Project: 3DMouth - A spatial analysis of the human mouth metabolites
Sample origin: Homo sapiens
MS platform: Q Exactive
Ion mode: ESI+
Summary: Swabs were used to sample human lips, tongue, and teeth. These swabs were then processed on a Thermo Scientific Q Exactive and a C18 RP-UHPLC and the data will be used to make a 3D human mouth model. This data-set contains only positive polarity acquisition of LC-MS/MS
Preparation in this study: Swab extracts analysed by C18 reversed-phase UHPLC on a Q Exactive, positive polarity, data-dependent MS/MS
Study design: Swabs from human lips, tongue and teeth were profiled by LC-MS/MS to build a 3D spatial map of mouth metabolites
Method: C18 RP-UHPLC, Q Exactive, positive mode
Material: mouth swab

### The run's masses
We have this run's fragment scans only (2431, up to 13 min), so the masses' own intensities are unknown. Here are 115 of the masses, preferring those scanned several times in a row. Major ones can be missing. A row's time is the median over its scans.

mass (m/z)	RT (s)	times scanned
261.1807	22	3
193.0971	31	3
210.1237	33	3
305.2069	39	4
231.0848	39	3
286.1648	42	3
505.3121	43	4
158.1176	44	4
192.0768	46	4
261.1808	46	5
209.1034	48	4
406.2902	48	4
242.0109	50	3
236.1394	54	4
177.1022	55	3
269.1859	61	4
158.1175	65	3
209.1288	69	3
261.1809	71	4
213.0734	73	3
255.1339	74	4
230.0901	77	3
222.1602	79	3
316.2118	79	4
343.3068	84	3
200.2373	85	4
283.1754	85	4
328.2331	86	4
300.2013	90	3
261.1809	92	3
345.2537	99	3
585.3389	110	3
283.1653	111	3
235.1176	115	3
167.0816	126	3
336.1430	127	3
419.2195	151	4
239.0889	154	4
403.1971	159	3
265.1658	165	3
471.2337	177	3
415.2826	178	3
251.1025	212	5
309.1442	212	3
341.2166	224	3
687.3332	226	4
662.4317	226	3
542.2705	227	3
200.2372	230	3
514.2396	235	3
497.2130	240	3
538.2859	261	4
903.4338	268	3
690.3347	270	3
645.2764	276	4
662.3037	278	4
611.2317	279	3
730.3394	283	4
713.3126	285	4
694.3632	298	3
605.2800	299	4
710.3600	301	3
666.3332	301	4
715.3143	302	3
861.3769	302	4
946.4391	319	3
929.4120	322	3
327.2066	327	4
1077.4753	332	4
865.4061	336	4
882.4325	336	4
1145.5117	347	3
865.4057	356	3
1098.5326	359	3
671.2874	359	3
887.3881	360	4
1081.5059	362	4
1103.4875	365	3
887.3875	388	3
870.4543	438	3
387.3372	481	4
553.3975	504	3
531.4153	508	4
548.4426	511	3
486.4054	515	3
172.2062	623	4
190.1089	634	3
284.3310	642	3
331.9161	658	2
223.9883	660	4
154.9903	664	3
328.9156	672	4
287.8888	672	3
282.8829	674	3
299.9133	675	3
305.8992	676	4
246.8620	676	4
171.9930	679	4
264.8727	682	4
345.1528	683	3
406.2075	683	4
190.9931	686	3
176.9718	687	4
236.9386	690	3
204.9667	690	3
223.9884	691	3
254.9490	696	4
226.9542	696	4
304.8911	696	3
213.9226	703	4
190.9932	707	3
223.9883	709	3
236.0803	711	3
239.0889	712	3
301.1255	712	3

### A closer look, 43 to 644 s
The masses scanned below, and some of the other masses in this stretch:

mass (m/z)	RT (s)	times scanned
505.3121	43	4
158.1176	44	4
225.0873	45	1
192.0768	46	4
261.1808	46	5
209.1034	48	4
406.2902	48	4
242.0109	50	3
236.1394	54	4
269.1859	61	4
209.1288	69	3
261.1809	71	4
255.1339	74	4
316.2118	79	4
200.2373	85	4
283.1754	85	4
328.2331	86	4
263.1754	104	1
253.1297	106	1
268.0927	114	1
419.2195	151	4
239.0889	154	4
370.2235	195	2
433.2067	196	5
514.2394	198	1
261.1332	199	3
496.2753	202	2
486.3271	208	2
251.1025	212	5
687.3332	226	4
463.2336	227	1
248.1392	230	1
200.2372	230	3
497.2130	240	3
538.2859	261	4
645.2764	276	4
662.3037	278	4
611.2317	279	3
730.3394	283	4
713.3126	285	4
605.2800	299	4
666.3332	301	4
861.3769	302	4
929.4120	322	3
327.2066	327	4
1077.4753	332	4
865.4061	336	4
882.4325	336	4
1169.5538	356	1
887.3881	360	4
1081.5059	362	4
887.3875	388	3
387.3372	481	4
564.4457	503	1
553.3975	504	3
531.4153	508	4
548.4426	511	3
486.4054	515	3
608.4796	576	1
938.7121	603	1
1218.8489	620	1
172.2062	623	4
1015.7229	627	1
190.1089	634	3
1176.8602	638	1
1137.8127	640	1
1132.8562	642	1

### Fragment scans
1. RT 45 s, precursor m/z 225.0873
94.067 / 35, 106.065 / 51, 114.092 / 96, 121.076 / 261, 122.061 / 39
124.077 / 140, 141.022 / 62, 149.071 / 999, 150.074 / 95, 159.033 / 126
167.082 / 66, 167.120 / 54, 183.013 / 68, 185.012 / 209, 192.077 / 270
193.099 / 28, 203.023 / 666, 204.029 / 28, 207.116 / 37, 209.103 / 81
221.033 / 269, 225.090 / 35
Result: Likely formula C10H12N2O4 ([M+H]+, ion C10H13N2O4+). Likely class: Benzene and substituted derivatives.
Peak formulas, by exact mass: 225.090 precursor | 167.082 C8H11N2O2+ loss of C2H2O2 | 149.071 C8H9N2O+ loss of C2H4O3 | 124.077 C7H10NO+ loss of C3H3NO3 | 121.076 C7H9N2+ loss of C3H4O4 | 106.065 C7H8N+ loss of C3H5NO4

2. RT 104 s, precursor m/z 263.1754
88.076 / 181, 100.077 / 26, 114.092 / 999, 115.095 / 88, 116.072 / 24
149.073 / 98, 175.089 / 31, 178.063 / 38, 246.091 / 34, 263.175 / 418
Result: Likely formula C15H22N2O2 ([M+H]+, ion C15H23N2O2+).
Ranked candidates for C15H22N2O2 [M+H]+: N-(2,6-dimethylphenyl)-2-morpholin-4-ylpropanamide, Cc1cccc(C)c1NC(=O)C(C)N1CCOCC1: 0.13 | none of these: 0.87
Peak formulas, by exact mass: 263.175 precursor | 114.092 C6H12NO+ loss of C9H11NO | 88.076 C4H10NO+ loss of C11H13NO

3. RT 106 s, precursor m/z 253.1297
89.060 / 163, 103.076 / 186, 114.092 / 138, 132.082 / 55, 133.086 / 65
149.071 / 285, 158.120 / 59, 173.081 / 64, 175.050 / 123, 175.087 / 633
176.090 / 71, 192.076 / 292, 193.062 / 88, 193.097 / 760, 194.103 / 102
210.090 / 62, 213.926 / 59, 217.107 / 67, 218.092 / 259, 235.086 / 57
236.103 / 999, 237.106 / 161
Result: Formula C11H16N4O3 ([M+H]+), rings plus double bonds: 6. No structure assigned.
Peak formulas, by exact mass: 236.103 C11H14N3O3+ loss of NH3 | 218.092 C11H12N3O2+ loss of H2O + NH3 | 217.107 C11H13N4O+ loss of 2 H2O | 193.097 C10H13N2O2+ loss of CH4N2O | 193.062 C9H9N2O3+ loss of C2H8N2 | 192.076 C9H10N3O2+ loss of C2H7NO | 175.087 C10H11N2O+ loss of CH6N2O2 | 175.050 C9H7N2O2+ | 149.071 C8H9N2O+ loss of C3H8N2O2 | 132.082 C9H10N+ loss of C2H7N3O3 | 114.092 C6H12NO+ loss of C5H5N3O2 | 103.076 C5H11O2+ loss of C6H6N4O

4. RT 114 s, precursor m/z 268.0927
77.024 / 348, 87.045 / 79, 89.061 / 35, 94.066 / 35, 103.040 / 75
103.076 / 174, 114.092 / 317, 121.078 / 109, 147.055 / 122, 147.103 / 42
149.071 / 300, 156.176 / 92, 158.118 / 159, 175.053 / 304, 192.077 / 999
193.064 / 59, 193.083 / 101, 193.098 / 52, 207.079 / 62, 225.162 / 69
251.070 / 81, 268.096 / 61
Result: Likely formula C11H13N3O5 ([M+H]+, ion C11H14N3O5+). Likely class: Benzene and substituted derivatives.
Peak formulas, by exact mass: 268.096 precursor | 207.079 C10H11N2O3+ loss of CH3NO2 | 193.098 C10H13N2O2+ loss of CHNO3 | 192.077 C9H10N3O2+ loss of C2H4O3 | 149.071 C8H9N2O+ loss of C3H5NO4 | 147.055 C8H7N2O+ loss of C3H7NO4 | 121.078 C7H9N2+ loss of C4H5NO5 | 103.076 C5H11O2+ loss of C6H3N3O3 | 103.040 C4H7O3+ loss of C7H7N3O2 | 87.045 C4H7O2+ loss of C7H7N3O3 | 77.024 C2H5O3+ loss of C9H9N3O2

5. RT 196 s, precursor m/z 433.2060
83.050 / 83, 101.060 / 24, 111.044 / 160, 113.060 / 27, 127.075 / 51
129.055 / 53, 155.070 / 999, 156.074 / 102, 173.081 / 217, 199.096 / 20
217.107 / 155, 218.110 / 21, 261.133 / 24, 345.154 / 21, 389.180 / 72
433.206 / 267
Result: [M+H]+ of C20H32O10; best candidate, uncertain: 1,4,7,14,17,20-hexaoxacyclohexacosane-8,13,21,26-tetrone, O=C1CCCCC(=O)OCCOCCOC(=O)CCCCC(=O)OCCOCCO1.
Ranked candidates for C20H32O10 [M+H]+: 1,4,7,14,17,20-hexaoxacyclohexacosane-8,13,21,26-tetrone, O=C1CCCCC(=O)OCCOCCOC(=O)CCCCC(=O)OCCOCCO1: 0.67 | none of these: 0.33
Peak formulas, by exact mass: 433.206 precursor | 389.180 C18H29O9+ loss of C2H4O | 217.107 C10H17O5+ | 129.055 C6H9O3+ | 127.075 C7H11O2+ | 111.044 C6H7O2+ | 83.050 C5H7O+

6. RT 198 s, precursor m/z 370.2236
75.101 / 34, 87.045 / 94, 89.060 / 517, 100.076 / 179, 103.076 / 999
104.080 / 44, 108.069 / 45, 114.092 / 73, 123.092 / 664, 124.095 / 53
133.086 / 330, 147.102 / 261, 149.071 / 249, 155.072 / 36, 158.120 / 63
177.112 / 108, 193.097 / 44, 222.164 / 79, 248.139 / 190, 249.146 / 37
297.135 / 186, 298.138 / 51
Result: Likely formula C20H27N5O2 ([M+H]+, ion C20H28N5O2+).
Peak formulas, by exact mass: 297.135 C16H17N4O2+ loss of C4H11N | 248.139 C13H18N3O2+ loss of C7H10N2 | 193.097 C10H13N2O2+ loss of C10H15N3 | 149.071 C8H9N2O+ | 123.092 C7H11N2+ | 114.092 C6H12NO+ | 103.076 C5H11O2+ | 100.076 C5H10NO+ | 87.045 C4H7O2+

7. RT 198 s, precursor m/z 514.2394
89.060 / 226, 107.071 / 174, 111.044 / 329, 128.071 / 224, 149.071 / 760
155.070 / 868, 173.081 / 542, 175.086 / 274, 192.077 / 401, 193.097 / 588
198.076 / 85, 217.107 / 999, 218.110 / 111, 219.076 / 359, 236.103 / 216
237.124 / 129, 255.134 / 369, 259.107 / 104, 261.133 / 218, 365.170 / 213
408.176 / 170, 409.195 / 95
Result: Likely formula C23H35N3O10 ([M+H]+, ion C23H36N3O10+).
Peak formulas, by exact mass: 408.176 C19H26N3O7+ loss of C4H10O3 | 365.170 C18H25N2O6+ loss of C5H11NO4 | 261.133 C12H21O6+ | 259.107 C14H15N2O3+ | 255.134 C12H19N2O4+ | 237.124 C12H17N2O3+ | 236.103 C11H14N3O3+ | 219.076 C11H11N2O3+ | 217.107 C10H17O5+ | 198.076 C9H12NO4+ | 193.097 C10H13N2O2+ | 192.077 C9H10N3O2+ | 175.086 C10H11N2O+ | 149.071 C8H9N2O+ | 128.071 C6H10NO2+ | 111.044 C6H7O2+ | 107.071 C4H11O3+ | 89.060 C4H9O2+

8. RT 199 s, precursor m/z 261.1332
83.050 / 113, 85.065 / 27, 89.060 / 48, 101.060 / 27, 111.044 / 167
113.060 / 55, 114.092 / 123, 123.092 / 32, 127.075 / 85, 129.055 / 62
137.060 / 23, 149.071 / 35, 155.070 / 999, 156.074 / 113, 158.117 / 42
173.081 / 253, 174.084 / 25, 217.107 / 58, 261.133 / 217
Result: Reads as magnesium adduct ion (MgC12H19N3O2+).

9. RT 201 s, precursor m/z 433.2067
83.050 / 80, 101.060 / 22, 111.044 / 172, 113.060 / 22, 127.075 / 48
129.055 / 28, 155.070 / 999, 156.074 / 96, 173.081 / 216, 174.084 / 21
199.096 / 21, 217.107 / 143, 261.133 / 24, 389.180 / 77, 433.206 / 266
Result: [M+H]+ of C20H32O10; best candidate, uncertain: 1,4,7,14,17,20-hexaoxacyclohexacosane-8,13,21,26-tetrone, O=C1CCCCC(=O)OCCOCCOC(=O)CCCCC(=O)OCCOCCO1.
Ranked candidates for C20H32O10 [M+H]+: 1,4,7,14,17,20-hexaoxacyclohexacosane-8,13,21,26-tetrone, O=C1CCCCC(=O)OCCOCCOC(=O)CCCCC(=O)OCCOCCO1: 0.67 | none of these: 0.33
Peak formulas, by exact mass: 433.206 precursor | 389.180 C18H29O9+ loss of C2H4O | 217.107 C10H17O5+ | 127.075 C7H11O2+ | 111.044 C6H7O2+ | 83.050 C5H7O+

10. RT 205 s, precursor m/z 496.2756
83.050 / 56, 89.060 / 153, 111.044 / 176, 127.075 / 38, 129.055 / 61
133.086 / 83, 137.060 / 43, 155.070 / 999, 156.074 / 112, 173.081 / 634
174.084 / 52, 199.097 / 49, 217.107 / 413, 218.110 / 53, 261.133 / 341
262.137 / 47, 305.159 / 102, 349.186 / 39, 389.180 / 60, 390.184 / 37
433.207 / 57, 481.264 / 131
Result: Likely formula C22H38O11 ([M+NH4]+, ion C22H42NO11+).
Peak formulas, by exact mass: 433.207 C20H33O10+ | 305.159 C14H25O7+ loss of C8H17NO4 | 261.133 C12H21O6+ | 217.107 C10H17O5+ | 199.097 C10H15O4+ | 137.060 C8H9O2+ | 133.086 C6H13O3+ | 129.055 C6H9O3+ | 111.044 C6H7O2+ | 89.060 C4H9O2+ | 83.050 C5H7O+

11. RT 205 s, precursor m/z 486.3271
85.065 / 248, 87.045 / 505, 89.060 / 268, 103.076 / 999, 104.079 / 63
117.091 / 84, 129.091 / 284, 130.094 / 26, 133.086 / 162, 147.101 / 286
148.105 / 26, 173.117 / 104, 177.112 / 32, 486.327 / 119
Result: [M+NH4]+ of C22H44O10; best candidate, uncertain: C=CCOCCOCCOCCOCCOCCOCCOCCOCCOCCOC.
Ranked candidates for C22H44O10 [M+NH4]+: C=CCOCCOCCOCCOCCOCCOCCOCCOCCOCCOC: 0.61 | none of these: 0.39
Peak formulas, by exact mass: 486.327 precursor | 173.117 C9H17O3+ | 147.101 C7H15O3+ | 133.086 C6H13O3+ | 129.091 C7H13O2+ | 117.091 C6H13O2+ | 103.076 C5H11O2+ | 89.060 C4H9O2+ | 87.045 C4H7O2+ | 85.065 C5H9O+

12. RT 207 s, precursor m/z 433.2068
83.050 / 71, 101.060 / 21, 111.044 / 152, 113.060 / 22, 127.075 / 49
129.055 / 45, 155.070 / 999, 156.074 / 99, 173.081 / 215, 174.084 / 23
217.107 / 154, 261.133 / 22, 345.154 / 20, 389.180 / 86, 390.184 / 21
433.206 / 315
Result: [M+H]+ of C20H32O10; best candidate, uncertain: 1,4,7,14,17,20-hexaoxacyclohexacosane-8,13,21,26-tetrone, O=C1CCCCC(=O)OCCOCCOC(=O)CCCCC(=O)OCCOCCO1.
Ranked candidates for C20H32O10 [M+H]+: 1,4,7,14,17,20-hexaoxacyclohexacosane-8,13,21,26-tetrone, O=C1CCCCC(=O)OCCOCCOC(=O)CCCCC(=O)OCCOCCO1: 0.67 | none of these: 0.33
Peak formulas, by exact mass: 433.206 precursor | 389.180 C18H29O9+ loss of C2H4O | 217.107 C10H17O5+ | 129.055 C6H9O3+ | 127.075 C7H11O2+ | 111.044 C6H7O2+ | 83.050 C5H7O+

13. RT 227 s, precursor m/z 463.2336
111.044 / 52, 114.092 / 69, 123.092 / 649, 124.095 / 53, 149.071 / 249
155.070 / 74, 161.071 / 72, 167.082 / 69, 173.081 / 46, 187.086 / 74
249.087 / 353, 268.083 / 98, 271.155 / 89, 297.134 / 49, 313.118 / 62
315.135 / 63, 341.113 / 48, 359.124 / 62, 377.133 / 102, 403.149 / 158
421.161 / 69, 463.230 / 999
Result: Best ion formula, uncertain: C25H35O8+. This spectrum alone may not be enough to confirm it. Much of the strong signal is not assigned to this ion.

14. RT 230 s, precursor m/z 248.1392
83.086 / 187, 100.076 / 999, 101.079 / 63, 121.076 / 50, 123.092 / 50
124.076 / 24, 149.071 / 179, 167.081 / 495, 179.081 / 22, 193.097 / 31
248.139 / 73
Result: Best ion formula, uncertain: C13H18N3O2+.
Peak formulas, by exact mass: 248.139 precursor | 167.081 C8H11N2O2+ loss of C5H7N | 149.071 C8H9N2O+ loss of C5H9NO | 123.092 C7H11N2+ loss of C6H7NO2 | 121.076 C7H9N2+ loss of C6H9NO2 | 100.076 C5H10NO+ loss of C8H8N2O | 83.086 C6H11+ loss of C7H7N3O2

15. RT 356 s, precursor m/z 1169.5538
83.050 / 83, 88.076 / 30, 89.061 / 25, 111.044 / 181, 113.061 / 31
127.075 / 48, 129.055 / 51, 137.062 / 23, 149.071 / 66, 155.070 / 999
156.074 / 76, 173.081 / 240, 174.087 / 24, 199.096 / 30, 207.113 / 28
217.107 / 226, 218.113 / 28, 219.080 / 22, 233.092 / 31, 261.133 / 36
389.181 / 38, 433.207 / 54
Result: Best ion formula, uncertain: C50H89O30+.
Peak formulas, by exact mass: 433.207 C20H33O10+ | 217.107 C10H17O5+ | 129.055 C6H9O3+ | 127.075 C7H11O2+ | 111.044 C6H7O2+ | 83.050 C5H7O+

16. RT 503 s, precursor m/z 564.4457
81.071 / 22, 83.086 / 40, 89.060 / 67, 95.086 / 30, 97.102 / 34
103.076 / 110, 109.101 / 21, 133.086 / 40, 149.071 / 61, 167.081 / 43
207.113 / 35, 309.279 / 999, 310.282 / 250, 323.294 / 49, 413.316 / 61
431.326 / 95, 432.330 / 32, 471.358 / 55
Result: Likely formula C30H58O8 ([M+NH4]+, ion C30H62NO8+).
Ranked candidates for C30H58O8 [M+NH4]+: CCCCCCCCC=CCCCCCCCC(=O)OCCOCCOCCOCCOCCOCCO: 0.27 | none of these: 0.73
Peak formulas, by exact mass: 309.279 C20H37O2+ | 103.076 C5H11O2+ | 83.086 C6H11+

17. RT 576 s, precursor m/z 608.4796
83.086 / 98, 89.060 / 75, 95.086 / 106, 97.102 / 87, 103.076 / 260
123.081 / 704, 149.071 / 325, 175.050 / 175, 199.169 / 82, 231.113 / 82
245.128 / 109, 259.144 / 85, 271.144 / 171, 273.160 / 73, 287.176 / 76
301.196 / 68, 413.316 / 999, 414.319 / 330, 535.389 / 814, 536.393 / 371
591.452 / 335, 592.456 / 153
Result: Losses from the precursor: NH3 to 591.452. Low-mass fragments fit 97.102 C7H13+, 95.086 C7H11+, 89.060 C4H9O2+, 83.086 C6H11+. No formula scored well. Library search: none.

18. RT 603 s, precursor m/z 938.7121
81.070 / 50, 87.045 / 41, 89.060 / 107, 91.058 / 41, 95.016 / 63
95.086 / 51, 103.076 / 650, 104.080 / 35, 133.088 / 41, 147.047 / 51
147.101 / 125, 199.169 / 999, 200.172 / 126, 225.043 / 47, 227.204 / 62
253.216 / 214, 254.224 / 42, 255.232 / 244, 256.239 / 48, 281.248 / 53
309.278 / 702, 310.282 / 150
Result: Low-mass fragments fit 95.086 C7H11+, 89.060 C4H9O2+, 81.070 C6H9+. No formula scored well. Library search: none.

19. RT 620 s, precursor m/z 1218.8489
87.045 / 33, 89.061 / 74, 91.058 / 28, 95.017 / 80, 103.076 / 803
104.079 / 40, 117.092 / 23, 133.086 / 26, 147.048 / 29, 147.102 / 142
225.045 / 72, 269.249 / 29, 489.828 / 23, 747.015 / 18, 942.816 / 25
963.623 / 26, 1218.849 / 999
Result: Best ion formula, uncertain: C62H112N11O13+.
Peak formulas, by exact mass: 1218.849 precursor | 147.102 C7H15O3+ | 103.076 C5H11O2+ | 87.045 C4H7O2+

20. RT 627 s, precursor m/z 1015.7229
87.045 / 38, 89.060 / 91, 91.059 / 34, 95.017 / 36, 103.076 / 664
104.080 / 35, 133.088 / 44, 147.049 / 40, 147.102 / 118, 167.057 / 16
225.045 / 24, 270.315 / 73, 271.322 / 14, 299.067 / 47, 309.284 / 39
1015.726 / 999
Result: Low-mass fragments fit 89.060 C4H9O2+, 87.045 C4H7O2+. No formula scored well. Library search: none.

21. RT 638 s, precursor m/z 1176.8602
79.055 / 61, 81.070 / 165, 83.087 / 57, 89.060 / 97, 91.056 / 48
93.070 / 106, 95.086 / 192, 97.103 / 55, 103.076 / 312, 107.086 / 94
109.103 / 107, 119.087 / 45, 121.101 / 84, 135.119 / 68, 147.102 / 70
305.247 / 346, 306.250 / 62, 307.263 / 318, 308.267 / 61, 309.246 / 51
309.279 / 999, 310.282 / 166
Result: Low-mass fragments fit 135.119 C10H15+, 121.101 C9H13+, 109.103 C8H13+, 107.086 C8H11+, 97.103 C7H13+, 95.086 C7H11+, 93.070 C7H9+, 89.060 C4H9O2+, 83.087 C6H11+, 81.070 C6H9+, 79.055 C6H7+. No formula scored well. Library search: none.

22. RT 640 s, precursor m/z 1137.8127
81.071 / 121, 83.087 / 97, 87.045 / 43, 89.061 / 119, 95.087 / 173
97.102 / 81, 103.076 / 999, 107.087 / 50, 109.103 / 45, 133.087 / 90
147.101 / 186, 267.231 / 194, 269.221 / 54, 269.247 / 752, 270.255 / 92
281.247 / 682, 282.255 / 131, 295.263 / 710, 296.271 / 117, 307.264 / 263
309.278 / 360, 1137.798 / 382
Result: Low-mass fragments fit 107.087 C8H11+, 97.102 C7H13+, 95.087 C7H11+, 89.061 C4H9O2+, 83.087 C6H11+, 81.071 C6H9+. No formula scored well. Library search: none.

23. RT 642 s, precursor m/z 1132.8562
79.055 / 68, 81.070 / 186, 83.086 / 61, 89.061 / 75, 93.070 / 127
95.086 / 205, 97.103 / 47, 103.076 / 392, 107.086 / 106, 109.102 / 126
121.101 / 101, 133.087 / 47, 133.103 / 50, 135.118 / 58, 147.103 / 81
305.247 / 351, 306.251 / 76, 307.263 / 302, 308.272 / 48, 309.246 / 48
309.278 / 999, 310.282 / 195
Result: Low-mass fragments fit 135.118 C10H15+, 121.101 C9H13+, 109.102 C8H13+, 107.086 C8H11+, 95.086 C7H11+, 93.070 C7H9+, 89.061 C4H9O2+, 83.086 C6H11+, 81.070 C6H9+, 79.055 C6H7+. No formula scored well. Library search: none.

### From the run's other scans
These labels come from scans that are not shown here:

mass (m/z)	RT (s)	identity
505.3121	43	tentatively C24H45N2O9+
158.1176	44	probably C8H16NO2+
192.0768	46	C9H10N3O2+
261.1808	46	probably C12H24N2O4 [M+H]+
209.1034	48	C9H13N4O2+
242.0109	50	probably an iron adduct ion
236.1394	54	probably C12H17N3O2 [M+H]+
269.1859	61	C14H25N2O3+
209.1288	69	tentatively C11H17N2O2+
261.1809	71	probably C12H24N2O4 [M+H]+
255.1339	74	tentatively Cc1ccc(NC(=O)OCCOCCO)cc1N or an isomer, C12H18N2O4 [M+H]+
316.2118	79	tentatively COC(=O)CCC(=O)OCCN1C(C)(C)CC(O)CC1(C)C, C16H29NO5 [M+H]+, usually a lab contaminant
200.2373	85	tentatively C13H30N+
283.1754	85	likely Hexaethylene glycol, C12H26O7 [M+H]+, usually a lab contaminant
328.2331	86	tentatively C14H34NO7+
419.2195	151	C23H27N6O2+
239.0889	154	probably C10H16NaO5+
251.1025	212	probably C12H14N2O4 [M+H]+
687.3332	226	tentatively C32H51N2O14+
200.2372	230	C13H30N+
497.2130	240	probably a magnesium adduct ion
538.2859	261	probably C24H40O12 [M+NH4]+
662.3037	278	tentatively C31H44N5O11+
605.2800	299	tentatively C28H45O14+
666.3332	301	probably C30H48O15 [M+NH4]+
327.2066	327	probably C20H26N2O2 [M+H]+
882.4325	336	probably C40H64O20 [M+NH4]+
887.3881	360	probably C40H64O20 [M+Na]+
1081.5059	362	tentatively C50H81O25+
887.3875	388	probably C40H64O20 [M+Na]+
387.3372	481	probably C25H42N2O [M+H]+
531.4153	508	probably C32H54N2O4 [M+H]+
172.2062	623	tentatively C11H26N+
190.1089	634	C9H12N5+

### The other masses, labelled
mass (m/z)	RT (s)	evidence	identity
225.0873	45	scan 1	probably C10H12N2O4 [M+H]+
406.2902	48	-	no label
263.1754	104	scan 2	probably C15H22N2O2 [M+H]+
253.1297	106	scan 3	probably C11H16N4O3 [M+H]+
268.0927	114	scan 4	probably C11H13N3O5 [M+H]+
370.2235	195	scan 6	probably C20H27N5O2 [M+H]+
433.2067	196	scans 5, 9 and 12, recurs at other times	tentatively 1,4,7,14,17,20-hexaoxacyclohexacosane-8,13,21,26-tetrone, C20H32O10 [M+H]+, usually a lab contaminant (perhaps background, or a peak's tail)
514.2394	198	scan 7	probably C23H35N3O10 [M+H]+
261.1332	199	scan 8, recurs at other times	probably a magnesium adduct ion (perhaps background, or a peak's tail)
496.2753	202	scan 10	probably C22H38O11 [M+NH4]+
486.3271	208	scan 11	tentatively C=CCOCCOCCOCCOCCOCCOCCOCCOCCOCCOC, C22H44O10 [M+NH4]+, usually a lab contaminant
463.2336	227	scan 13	tentatively C25H35O8+ (the spectrum may be mixed)
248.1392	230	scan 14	tentatively C13H18N3O2+
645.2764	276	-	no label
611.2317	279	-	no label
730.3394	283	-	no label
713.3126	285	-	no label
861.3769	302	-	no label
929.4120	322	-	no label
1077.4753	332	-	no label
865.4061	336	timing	probably [M+H]+ of the molecule that gives 882.4325 (C40H64O20)
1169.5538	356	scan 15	tentatively C50H89O30+
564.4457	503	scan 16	probably C30H58O8 [M+NH4]+
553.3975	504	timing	probably [M+Na]+ of the molecule that gives 531.4153 (C32H54N2O4)
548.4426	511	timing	probably [M+NH4]+ of the molecule that gives 531.4153 (C32H54N2O4)
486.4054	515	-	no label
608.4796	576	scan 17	no label
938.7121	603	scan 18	no label
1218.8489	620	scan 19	tentatively C62H112N11O13+
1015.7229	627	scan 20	no label
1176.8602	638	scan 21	no label
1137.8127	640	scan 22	no label
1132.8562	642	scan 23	no label

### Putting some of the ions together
- At 336 s, 2 masses probably come from one molecule, C40H64O20: 882.4325 [M+NH4]+ and 865.4061 [M+H]+.
- At 508 s, 3 masses probably come from one molecule, C32H54N2O4: 531.4153 [M+H]+, 553.3975 [M+Na]+ and 548.4426 [M+NH4]+.